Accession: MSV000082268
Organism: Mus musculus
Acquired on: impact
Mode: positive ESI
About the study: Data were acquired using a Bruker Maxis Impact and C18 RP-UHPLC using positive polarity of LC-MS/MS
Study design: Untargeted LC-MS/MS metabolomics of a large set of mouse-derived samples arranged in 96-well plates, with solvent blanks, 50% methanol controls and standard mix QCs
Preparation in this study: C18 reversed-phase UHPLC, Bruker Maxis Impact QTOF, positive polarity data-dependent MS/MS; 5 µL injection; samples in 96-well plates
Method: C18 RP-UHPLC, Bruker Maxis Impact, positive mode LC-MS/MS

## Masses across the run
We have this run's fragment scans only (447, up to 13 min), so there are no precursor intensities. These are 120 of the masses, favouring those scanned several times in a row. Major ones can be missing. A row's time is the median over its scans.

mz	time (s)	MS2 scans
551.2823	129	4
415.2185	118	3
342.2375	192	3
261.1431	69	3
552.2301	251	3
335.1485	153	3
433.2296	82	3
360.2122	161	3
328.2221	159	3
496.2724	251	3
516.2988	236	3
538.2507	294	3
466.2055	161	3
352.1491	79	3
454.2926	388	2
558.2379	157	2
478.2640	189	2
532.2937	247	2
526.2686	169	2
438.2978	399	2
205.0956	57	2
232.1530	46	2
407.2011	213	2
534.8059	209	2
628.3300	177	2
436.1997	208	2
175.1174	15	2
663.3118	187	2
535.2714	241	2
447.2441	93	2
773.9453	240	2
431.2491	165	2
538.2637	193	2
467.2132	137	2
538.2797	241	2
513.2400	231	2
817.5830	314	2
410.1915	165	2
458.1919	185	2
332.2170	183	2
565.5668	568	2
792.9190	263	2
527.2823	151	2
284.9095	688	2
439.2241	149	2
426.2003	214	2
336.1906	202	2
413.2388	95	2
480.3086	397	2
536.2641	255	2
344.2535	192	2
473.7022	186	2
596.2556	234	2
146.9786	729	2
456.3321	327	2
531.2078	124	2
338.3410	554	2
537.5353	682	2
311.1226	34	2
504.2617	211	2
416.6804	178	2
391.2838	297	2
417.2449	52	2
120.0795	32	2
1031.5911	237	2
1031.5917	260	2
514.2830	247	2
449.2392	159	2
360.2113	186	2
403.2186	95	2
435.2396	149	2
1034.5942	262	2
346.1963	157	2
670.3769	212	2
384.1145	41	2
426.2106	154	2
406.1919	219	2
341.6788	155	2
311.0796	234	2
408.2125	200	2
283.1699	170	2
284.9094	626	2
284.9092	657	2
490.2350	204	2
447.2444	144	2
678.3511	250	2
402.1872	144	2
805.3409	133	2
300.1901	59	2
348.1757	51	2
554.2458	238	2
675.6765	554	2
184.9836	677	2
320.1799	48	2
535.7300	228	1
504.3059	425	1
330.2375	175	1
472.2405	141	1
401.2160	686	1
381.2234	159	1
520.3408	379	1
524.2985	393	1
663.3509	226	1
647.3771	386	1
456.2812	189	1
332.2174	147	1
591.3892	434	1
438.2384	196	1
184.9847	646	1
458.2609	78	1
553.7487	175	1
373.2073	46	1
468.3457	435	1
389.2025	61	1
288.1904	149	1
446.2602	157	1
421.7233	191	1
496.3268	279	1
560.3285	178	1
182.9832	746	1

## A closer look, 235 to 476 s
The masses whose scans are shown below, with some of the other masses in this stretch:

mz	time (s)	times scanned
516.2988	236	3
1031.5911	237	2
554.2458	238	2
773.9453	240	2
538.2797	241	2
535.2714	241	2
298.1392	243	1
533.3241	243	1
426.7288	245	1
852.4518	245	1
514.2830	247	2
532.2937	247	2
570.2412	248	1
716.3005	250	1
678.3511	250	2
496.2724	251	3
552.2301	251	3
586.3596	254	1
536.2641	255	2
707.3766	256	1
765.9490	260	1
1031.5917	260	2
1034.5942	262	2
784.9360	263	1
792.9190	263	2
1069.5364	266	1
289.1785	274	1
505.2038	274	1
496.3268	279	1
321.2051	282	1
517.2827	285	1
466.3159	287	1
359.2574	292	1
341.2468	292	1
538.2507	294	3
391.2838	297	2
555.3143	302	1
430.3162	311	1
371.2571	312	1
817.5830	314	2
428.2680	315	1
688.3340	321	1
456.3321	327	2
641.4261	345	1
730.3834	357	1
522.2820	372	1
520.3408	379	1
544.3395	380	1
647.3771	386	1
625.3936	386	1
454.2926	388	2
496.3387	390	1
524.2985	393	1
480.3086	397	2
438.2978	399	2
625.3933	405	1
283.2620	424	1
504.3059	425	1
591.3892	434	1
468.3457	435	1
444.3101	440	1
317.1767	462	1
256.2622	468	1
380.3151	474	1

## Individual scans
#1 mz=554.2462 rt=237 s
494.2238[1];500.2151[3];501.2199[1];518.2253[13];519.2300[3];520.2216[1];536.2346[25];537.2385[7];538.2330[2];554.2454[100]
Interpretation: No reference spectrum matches. Formula candidates: C29H36N3O8+, score 0.10. Losses from the precursor: H2O to 536.2346.

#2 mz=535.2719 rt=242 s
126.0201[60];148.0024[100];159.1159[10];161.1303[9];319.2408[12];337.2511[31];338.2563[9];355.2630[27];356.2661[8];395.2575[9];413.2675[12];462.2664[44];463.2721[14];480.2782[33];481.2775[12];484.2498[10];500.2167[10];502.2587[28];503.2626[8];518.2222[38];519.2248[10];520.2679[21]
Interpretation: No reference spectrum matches. No formula scored well. Small ions: 159.1159 C12H15+.

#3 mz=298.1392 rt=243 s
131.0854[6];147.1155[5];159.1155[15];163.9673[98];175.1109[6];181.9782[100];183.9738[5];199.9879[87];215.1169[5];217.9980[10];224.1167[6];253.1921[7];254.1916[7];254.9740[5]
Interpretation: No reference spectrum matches. No formula scored well. Small ions: 159.1155 C12H15+, 147.1155 C11H15+, 131.0854 C10H11+.

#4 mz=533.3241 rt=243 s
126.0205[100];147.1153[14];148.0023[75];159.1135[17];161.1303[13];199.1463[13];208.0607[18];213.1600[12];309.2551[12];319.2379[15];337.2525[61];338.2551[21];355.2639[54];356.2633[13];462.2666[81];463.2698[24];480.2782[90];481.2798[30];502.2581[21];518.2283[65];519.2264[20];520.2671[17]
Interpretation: [M+NH4]+ of C26H45NO7S; probably taurohyocholic acid, CC(CCC(=O)NCCS(=O)(=O)O)C1CCC2C3C(O)C(O)C4CC(O)CCC4(C)C3CCC12C or a near isomer. Estimated probability 0.80.
Peak formulas, by exact mass:
126.0205 C2H8NO3S+
147.1153 C11H15+
161.1303 C12H17+
199.1463 C15H19+
208.0607 C7H14NO4S+
309.2551 C23H33+
337.2525 C21H37OS+ (loss of C5H12N2O6)
355.2639 C21H39O2S+ (loss of C5H10N2O5)
462.2666 C26H40NO4S+
Structure candidates for C26H45NO7S [M+NH4]+, most likely first:
0.18 taurohyocholic acid, CC(CCC(=O)NCCS(=O)(=O)O)C1CCC2C3C(O)C(O)C4CC(O)CCC4(C)C3CCC12C
0.06 CC(CCC(=O)NCCS(=O)(=O)O)C1CCC2C3(O)CCC4CC(O)CCC4(C)C3CC(O)C12C
0.76 other

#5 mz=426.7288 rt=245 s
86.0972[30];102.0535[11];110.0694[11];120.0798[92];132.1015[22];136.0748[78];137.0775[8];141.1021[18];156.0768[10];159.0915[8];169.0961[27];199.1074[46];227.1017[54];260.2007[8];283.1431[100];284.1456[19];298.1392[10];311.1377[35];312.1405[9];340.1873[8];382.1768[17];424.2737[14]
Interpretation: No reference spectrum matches. No formula scored well. Small ions: 141.1021 C7H13N2O+, 132.1015 C6H14NO2+, 102.0535 C4H8NO2+.

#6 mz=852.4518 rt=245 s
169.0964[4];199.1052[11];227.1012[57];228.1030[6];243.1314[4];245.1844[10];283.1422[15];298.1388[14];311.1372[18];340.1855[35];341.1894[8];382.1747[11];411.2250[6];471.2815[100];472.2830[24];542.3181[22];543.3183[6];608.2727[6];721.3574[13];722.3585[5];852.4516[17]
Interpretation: Tentative composition C43H62N7O11+. Estimated probability 0.69.
Peak formulas, by exact mass:
169.0964 C8H13N2O2+
199.1052 C9H15N2O3+
245.1844 C12H25N2O3+
283.1422 C17H19N2O2+
311.1372 C18H19N2O3+
852.4516 precursor

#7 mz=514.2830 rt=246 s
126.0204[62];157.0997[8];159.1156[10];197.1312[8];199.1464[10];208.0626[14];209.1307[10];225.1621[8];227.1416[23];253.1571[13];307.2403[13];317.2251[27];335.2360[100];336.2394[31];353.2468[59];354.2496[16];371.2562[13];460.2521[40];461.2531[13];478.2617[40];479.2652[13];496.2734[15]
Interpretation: Likely 7-oxo-taurodeoxycholate, CC(CCC(=O)NCCS(=O)(=O)O)C1CCC2C3C(=O)CC4CC(O)CCC4(C)C3CC(O)C12C (C26H43NO7S, [M+H]+). Estimated probability 0.70.
Peak formulas, by exact mass:
126.0204 C2H8NO3S+
157.0997 C12H13+
159.1156 C12H15+
197.1312 C15H17+
199.1464 C15H19+
208.0626 C7H14NO4S+
209.1307 C16H17+
225.1621 C17H21+
227.1416 C16H19O+
253.1571 C18H21O+
307.2403 C23H31+
Structure candidates for C26H43NO7S [M+H]+, most likely first:
0.70 7-oxo-taurodeoxycholate, CC(CCC(=O)NCCS(=O)(=O)O)C1CCC2C3C(=O)CC4CC(O)CCC4(C)C3CC(O)C12C
0.30 other

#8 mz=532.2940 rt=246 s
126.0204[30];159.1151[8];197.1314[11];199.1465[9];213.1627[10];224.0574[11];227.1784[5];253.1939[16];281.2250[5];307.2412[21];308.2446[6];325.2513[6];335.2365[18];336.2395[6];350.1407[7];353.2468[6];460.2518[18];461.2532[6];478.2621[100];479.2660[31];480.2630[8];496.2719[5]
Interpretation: Likely formula C26H45NO8S ([M+H]+, ion C26H46NO8S+).

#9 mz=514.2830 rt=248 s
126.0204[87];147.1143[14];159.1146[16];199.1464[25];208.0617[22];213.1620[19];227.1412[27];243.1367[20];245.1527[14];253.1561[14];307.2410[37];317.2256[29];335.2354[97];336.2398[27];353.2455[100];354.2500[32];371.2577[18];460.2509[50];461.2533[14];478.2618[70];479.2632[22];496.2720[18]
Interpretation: Elutes with scan 8, and the two masses fit one molecule, C26H45NO8S, as [M+H]+ there and [M+H-H2O]+ here. From this scan alone: Tentatively 7-oxo-taurodeoxycholate, CC(CCC(=O)NCCS(=O)(=O)O)C1CCC2C3C(=O)CC4CC(O)CCC4(C)C3CC(O)C12C (C26H43NO7S, [M+H]+). Estimated probability 0.68.
Peak formulas, by exact mass:
126.0204 C2H8NO3S+
159.1146 C12H15+
199.1464 C15H19+
208.0617 C7H14NO4S+
213.1620 C16H21+
227.1412 C16H19O+
243.1367 C16H19O2+
245.1527 C16H21O2+
253.1561 C18H21O+
371.2577 C21H39O3S+ (loss of C5H5NO4)
460.2509 C26H38NO4S+ (loss of 3 H2O)
496.2720 C26H42NO6S+ (loss of H2O)
Structure candidates for C26H43NO7S [M+H]+, most likely first:
0.68 7-oxo-taurodeoxycholate, CC(CCC(=O)NCCS(=O)(=O)O)C1CCC2C3C(=O)CC4CC(O)CCC4(C)C3CC(O)C12C
0.32 other

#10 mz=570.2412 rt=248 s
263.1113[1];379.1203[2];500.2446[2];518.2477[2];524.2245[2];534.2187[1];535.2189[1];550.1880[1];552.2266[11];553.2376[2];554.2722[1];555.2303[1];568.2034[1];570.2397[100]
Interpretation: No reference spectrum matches. No formula scored well. Losses from the precursor: H2O to 552.2266, 2 H2O to 534.2187.

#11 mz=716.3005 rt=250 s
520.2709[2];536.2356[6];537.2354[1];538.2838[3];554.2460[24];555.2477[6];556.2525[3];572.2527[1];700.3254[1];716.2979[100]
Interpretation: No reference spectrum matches. No formula scored well. Losses from the precursor: C6H10O5 to 554.2460, C6H12O6 to 536.2356.

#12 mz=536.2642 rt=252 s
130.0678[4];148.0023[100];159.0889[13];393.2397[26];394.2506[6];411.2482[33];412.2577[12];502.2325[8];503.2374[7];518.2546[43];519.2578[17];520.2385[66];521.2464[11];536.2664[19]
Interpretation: [M+Na]+ of C26H43NO7S; a weak lead is CC(CCC(=O)NCCS(=O)(=O)O)C1CCC2C3C(O)CC4CC(O)CCC4(C)C3CC(=O)C12C or something close to it. Estimated probability 0.61. Class: Steroids and steroid derivatives.
Peak formulas, by exact mass:
130.0678 C6H12NS+
520.2385 C26H41NaO7S+•
536.2664 precursor

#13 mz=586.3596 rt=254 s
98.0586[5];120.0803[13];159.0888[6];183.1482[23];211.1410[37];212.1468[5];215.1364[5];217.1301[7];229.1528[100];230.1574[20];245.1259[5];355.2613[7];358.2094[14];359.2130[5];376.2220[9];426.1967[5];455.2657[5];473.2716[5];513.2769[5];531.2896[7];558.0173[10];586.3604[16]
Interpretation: Likely formula C31H47N5O6 ([M+H]+, ion C31H48N5O6+). Estimated probability 0.96.
Peak formulas, by exact mass:
98.0586 C5H8NO+
183.1482 C10H19N2O+
215.1364 C10H19N2O3+
229.1528 C11H21N2O3+
245.1259 C14H17N2O2+
355.2613 C24H35O2+
358.2094 C20H28N3O3+
426.1967 C23H28N3O5+ (loss of C8H20N2O)
455.2657 C30H35N2O2+
473.2716 C25H37N4O5+ (loss of C6H11NO)
586.3604 precursor

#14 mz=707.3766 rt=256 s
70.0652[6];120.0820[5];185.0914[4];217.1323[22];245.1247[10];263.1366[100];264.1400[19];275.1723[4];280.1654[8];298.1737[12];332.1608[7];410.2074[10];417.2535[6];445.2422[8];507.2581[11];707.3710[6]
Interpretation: Likely formula C37H50N6O8 ([M+H]+, ion C37H51N6O8+). Estimated probability 0.99.
Peak formulas, by exact mass:
70.0652 C4H8N+
185.0914 C8H13N2O3+
217.1323 C13H17N2O+
263.1366 C14H19N2O3+
275.1723 C16H23N2O2+
298.1737 C14H24N3O4+
332.1608 C22H22NO2+
410.2074 C28H28NO2+
507.2581 C28H35N4O5+
707.3710 precursor
Structure candidates for C37H50N6O8 [M+H]+, most likely first:
0.17 CCC(C)C(N)C(=O)NC(CO)C(=O)N1CCCC1C(=O)NC(Cc1ccccc1)C(=O)N1CCCC1C(=O)NC(Cc1ccccc1)C(=O)O (in silico)
0.05 CC(C)CC(N)C(=O)NC(CO)C(=O)N1CCCC1C(=O)NC(Cc1ccccc1)C(=O)N1CCCC1C(=O)NC(Cc1ccccc1)C(=O)O (in silico)
0.78 other

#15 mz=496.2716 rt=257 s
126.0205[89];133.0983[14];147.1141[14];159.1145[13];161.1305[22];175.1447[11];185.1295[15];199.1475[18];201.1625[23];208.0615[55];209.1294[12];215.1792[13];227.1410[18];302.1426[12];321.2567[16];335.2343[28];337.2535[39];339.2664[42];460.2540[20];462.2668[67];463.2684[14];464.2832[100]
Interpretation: Elutes with scan 7, and together they fit one molecule, C26H43NO7S, as [M+H]+ there and [M+H-H2O]+ here. So this ion is probably C26H42NO6S+.
Peak formulas, by exact mass:
126.0205 C2H8NO3S+
159.1145 C12H15+
161.1305 C12H17+
185.1295 C14H17+
199.1475 C15H19+
201.1625 C15H21+
208.0615 C7H14NO4S+
209.1294 C16H17+
227.1410 C16H19O+
335.2343 C24H31O+

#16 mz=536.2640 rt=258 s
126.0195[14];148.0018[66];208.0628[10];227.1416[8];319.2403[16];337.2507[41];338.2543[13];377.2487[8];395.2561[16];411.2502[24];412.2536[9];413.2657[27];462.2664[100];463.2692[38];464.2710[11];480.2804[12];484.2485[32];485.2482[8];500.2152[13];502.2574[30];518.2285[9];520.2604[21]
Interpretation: [M+Na]+ of C26H43NO7S; a weak lead is CC(CCC(=O)NCCS(=O)(=O)O)C1CCC2C3C(O)CC4CC(O)CCC4(C)C3CC(=O)C12C or something close to it. Estimated probability 0.58.
Peak formulas, by exact mass:
208.0628 C7H14NO4S+
462.2664 C26H40NO4S+

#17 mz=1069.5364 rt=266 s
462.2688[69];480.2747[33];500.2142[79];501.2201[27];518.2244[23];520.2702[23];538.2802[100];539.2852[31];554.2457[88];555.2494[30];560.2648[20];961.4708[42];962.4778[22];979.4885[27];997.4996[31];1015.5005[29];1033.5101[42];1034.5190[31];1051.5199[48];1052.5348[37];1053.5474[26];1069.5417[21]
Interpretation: Tentative composition C52H90KN2O14S2+. Another ion of the same compound would help confirm this. Estimated probability 0.66.
Peak formulas, by exact mass:
962.4778 C49H81KNO11S2+ (loss of C3H9NO3)
1015.5005 C52H84KN2O11S2+ (loss of 3 H2O)
1033.5101 C52H86KN2O12S2+ (loss of 2 H2O)
1034.5190 C52H87KN2O12S2+•
1051.5199 C52H88KN2O13S2+ (loss of H2O)
1052.5348 C52H89KN2O13S2+•
1069.5417 precursor

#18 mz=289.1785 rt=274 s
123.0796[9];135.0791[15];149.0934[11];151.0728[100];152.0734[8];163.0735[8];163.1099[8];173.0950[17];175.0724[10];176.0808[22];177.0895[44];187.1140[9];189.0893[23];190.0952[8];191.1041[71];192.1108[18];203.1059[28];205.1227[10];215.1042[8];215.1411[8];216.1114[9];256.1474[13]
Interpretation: Likely formula C18H24O3 ([M+H]+, ion C18H25O3+). Estimated probability 0.86.
Peak formulas, by exact mass:
123.0796 C8H11O+ (loss of C10H14O2)
135.0791 C9H11O+ (loss of C9H14O2)
151.0728 C9H11O2+ (loss of C9H14O)
163.0735 C10H11O2+ (loss of C8H14O)
163.1099 C11H15O+ (loss of C7H10O2)
173.0950 C12H13O+ (loss of C6H12O2)
176.0808 C11H12O2+•
177.0895 C11H13O2+ (loss of C7H12O)
189.0893 C12H13O2+ (loss of C6H12O)
191.1041 C12H15O2+ (loss of C6H10O)
203.1059 C13H15O2+ (loss of C5H10O)
215.1042 C14H15O2+ (loss of C4H10O)
215.1411 C15H19O+ (loss of C3H6O2)

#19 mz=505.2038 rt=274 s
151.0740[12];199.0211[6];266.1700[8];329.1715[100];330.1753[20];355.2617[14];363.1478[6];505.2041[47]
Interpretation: Likely formula C24H34O10 ([M+Na]+, ion C24H34NaO10+). This scan alone may not settle the call. Estimated probability 0.89.
Peak formulas, by exact mass:
151.0740 C9H11O2+
199.0211 C8H7O6+
505.2041 precursor

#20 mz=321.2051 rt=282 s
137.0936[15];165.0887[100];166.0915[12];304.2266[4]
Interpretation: Tentative composition C19H29O4+. This spectrum alone may not be enough to confirm it. Estimated probability 0.72.
Peak formulas, by exact mass:
165.0887 C10H13O2+ (loss of C9H16O2)

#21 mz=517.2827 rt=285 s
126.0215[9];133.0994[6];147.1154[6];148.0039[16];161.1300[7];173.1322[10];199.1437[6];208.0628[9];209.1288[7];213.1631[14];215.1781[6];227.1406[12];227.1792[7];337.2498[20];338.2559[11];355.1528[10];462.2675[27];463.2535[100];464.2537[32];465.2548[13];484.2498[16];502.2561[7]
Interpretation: Tentative composition C26H45O8S+.

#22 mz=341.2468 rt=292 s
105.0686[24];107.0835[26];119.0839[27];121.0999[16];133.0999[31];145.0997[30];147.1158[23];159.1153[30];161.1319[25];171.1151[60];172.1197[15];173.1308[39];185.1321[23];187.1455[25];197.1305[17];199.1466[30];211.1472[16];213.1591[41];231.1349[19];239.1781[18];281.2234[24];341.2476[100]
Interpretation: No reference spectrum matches. No formula scored well. Losses from the precursor: C2H4O2 to 281.2234. Small ions: 173.1308 C13H17+, 171.1151 C13H15+, 161.1319 C12H17+, 159.1153 C12H15+, 147.1158 C11H15+, 145.0997 C11H13+, 133.0999 C10H13+, 121.0999 C9H13+, 105.0686 C8H9+.

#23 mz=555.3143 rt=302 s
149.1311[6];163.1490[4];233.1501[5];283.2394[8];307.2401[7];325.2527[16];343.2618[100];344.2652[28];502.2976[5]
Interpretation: [M+H]+ of C29H46O10; a weak lead is CC(CC(=O)O)C1CCC2C3C(O)CC4CC(OC5OC(C(=O)O)C(O)C(O)C5O)CCC4(C)C3CCC12C or something close to it. Another ion of the same compound would help confirm this. Estimated probability 0.62.
Peak formulas, by exact mass:
149.1311 C11H17+
233.1501 C15H21O2+
283.2394 C21H31+
343.2618 C23H35O2+

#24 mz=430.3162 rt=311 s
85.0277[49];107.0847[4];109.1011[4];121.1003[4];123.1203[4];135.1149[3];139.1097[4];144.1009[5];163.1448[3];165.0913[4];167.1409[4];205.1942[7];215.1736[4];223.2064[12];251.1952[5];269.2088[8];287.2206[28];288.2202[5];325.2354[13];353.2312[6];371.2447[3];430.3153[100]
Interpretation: Fragments are those of a acylcarnitine. Mass fits CAR 16:1;O2, C23H43NO6, as [M+H]+.
Peak formulas, by exact mass:
85.0277 C4H5O2+
107.0847 C8H11+
109.1011 C8H13+
121.1003 C9H13+
135.1149 C10H15+
139.1097 C9H15O+
144.1009 C7H14NO2+
167.1409 C11H19O+
205.1942 C15H25+
269.2088 C16H29O3+ (loss of C7H15NO3)
287.2206 C16H31O4+ (loss of C7H13NO2)
325.2354 C19H33O4+ (loss of C4H11NO2)
353.2312 C20H33O5+
430.3153 precursor

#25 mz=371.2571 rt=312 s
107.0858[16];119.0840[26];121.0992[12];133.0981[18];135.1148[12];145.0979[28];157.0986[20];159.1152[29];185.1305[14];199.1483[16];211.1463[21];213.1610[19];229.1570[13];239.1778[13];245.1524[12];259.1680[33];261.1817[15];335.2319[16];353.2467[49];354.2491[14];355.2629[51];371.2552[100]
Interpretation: Likely formula C24H38O5 ([M+H-2H2O]+, ion C24H35O3+). Estimated probability 0.87. Class: Steroids and steroid derivatives.
Peak formulas, by exact mass:
107.0858 C8H11+
119.0840 C9H11+
121.0992 C9H13+
135.1148 C10H15+
157.0986 C12H13+
159.1152 C12H15+
185.1305 C14H17+ (loss of C10H18O3)
211.1463 C16H19+ (loss of C8H16O3)
213.1610 C16H21+ (loss of C8H14O3)
229.1570 C16H21O+ (loss of C8H14O2)
239.1778 C18H23+ (loss of C6H12O3)
245.1524 C16H21O2+ (loss of C8H14O)
259.1680 C17H23O2+ (loss of C7H12O)
261.1817 C17H25O2+ (loss of C7H10O)
335.2319 C24H31O+ (loss of 2 H2O)
353.2467 C24H33O2+ (loss of H2O)
371.2552 precursor

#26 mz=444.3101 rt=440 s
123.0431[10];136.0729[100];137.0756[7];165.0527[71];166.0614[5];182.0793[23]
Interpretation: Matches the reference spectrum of FA 18:2 amide of tyrosine: C27H41NO4, ion [M+H]+.
Peak formulas, by exact mass:
123.0431 C7H7O2+
165.0527 C9H9O3+
182.0793 C9H12NO3+

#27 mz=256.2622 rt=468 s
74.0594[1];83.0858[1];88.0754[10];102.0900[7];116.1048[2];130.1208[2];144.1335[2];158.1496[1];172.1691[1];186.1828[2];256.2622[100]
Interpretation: C16H33NO, [M+H]+: Palmitamide or an isomer (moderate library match). CCCCCCCCCCCCCCCC(N)=O In shorthand, FA 16:0 amide. Chain isomers are possible.
Peak formulas, by exact mass:
74.0594 C3H8NO+ (loss of C13H26)
83.0858 C6H11+ (loss of C10H23NO)
88.0754 C4H10NO+ (loss of C12H24)
102.0900 C5H12NO+ (loss of C11H22)
116.1048 C6H14NO+ (loss of C10H20)
130.1208 C7H16NO+ (loss of C9H18)
172.1691 C10H22NO+ (loss of C6H12)
186.1828 C11H24NO+ (loss of C5H10)
256.2622 precursor

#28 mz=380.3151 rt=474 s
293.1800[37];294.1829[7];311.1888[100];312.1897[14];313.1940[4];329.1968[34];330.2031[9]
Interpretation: Tentative composition C23H42NO3+. Some main peaks are unassigned, so the spectrum may be mixed.

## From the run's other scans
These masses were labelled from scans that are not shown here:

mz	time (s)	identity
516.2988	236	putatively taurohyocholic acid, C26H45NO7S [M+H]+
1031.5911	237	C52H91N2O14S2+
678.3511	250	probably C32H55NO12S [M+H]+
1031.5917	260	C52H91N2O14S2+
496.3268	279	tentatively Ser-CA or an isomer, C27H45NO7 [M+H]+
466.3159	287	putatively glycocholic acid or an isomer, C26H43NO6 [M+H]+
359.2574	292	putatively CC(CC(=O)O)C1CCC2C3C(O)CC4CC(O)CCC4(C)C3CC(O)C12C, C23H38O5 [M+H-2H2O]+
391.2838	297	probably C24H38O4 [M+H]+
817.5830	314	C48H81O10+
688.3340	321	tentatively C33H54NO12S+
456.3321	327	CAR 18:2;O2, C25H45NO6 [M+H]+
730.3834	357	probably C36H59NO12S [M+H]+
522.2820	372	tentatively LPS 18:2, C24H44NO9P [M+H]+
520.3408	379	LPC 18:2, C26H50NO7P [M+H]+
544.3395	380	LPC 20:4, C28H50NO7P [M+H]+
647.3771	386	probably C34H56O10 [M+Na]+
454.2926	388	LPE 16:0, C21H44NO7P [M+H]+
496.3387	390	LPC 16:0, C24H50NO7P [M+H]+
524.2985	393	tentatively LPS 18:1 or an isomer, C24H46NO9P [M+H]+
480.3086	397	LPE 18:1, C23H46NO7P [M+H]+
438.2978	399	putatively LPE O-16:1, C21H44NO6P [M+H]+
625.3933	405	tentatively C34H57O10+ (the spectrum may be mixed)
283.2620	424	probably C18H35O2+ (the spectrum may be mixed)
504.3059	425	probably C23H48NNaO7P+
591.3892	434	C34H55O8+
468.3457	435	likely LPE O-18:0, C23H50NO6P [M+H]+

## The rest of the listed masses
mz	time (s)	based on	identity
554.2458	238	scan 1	unknown
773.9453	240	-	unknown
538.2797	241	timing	probably [M+Na]+ of the molecule that gives 533.3241 (likely taurohyocholic acid or an isomer)
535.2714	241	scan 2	unknown
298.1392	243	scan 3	unknown
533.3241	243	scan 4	likely taurohyocholic acid or an isomer, C26H45NO7S [M+NH4]+
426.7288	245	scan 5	unknown
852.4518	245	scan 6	tentatively C43H62N7O11+
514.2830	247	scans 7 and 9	likely 7-oxo-taurodeoxycholate, C26H43NO7S [M+H]+
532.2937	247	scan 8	probably C26H45NO8S [M+H]+
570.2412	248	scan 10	unknown
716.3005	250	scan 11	unknown
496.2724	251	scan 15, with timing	probably [M+H-H2O]+ of the molecule that gives 514.2830 (likely 7-oxo-taurodeoxycholate)
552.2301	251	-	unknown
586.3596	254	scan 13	probably C31H47N5O6 [M+H]+
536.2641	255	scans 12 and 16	tentatively CC(CCC(=O)NCCS(=O)(=O)O)C1CCC2C3C(O)CC4CC(O)CCC4(C)C3CC(=O)C12C or an isomer, C26H43NO7S [M+Na]+
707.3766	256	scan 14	probably C37H50N6O8 [M+H]+
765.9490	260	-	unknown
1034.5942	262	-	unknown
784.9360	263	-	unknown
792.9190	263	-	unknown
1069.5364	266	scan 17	tentatively C52H90KN2O14S2+
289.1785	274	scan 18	probably C18H24O3 [M+H]+
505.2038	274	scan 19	probably C24H34O10 [M+Na]+
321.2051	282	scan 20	tentatively C19H29O4+
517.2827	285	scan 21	tentatively C26H45O8S+
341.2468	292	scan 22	unknown
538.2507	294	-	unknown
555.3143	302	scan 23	tentatively CC(CC(=O)O)C1CCC2C3C(O)CC4CC(OC5OC(C(=O)O)C(O)C(O)C5O)CCC4(C)C3CCC12C or an isomer, C29H46O10 [M+H]+
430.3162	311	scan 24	CAR 16:1;O2, C23H43NO6 [M+H]+
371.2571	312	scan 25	probably C24H38O5 [M+H-2H2O]+
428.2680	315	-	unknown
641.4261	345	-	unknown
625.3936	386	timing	probably [M+H]+ of the molecule that gives 647.3771 (C34H56O10)
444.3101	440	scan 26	putatively FA 18:2 amide of tyrosine, C27H41NO4 [M+H]+
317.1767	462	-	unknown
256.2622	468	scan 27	tentatively Palmitamide or an isomer, C16H33NO [M+H]+, usually a lab contaminant
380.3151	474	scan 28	tentatively C23H42NO3+ (the spectrum may be mixed)

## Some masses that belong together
- At 243 s, 2 masses probably come from one molecule, likely taurohyocholic acid or an isomer (C26H45NO7S): 533.3241 [M+NH4]+ and 538.2797 [M+Na]+.
- At 247 s, 2 masses probably come from one molecule, likely 7-oxo-taurodeoxycholate (C26H43NO7S): 514.2830 [M+H]+ and 496.2724 [M+H-H2O]+.
- At 386 s, 2 masses probably come from one molecule, C34H56O10: 647.3771 [M+Na]+ and 625.3936 [M+H]+.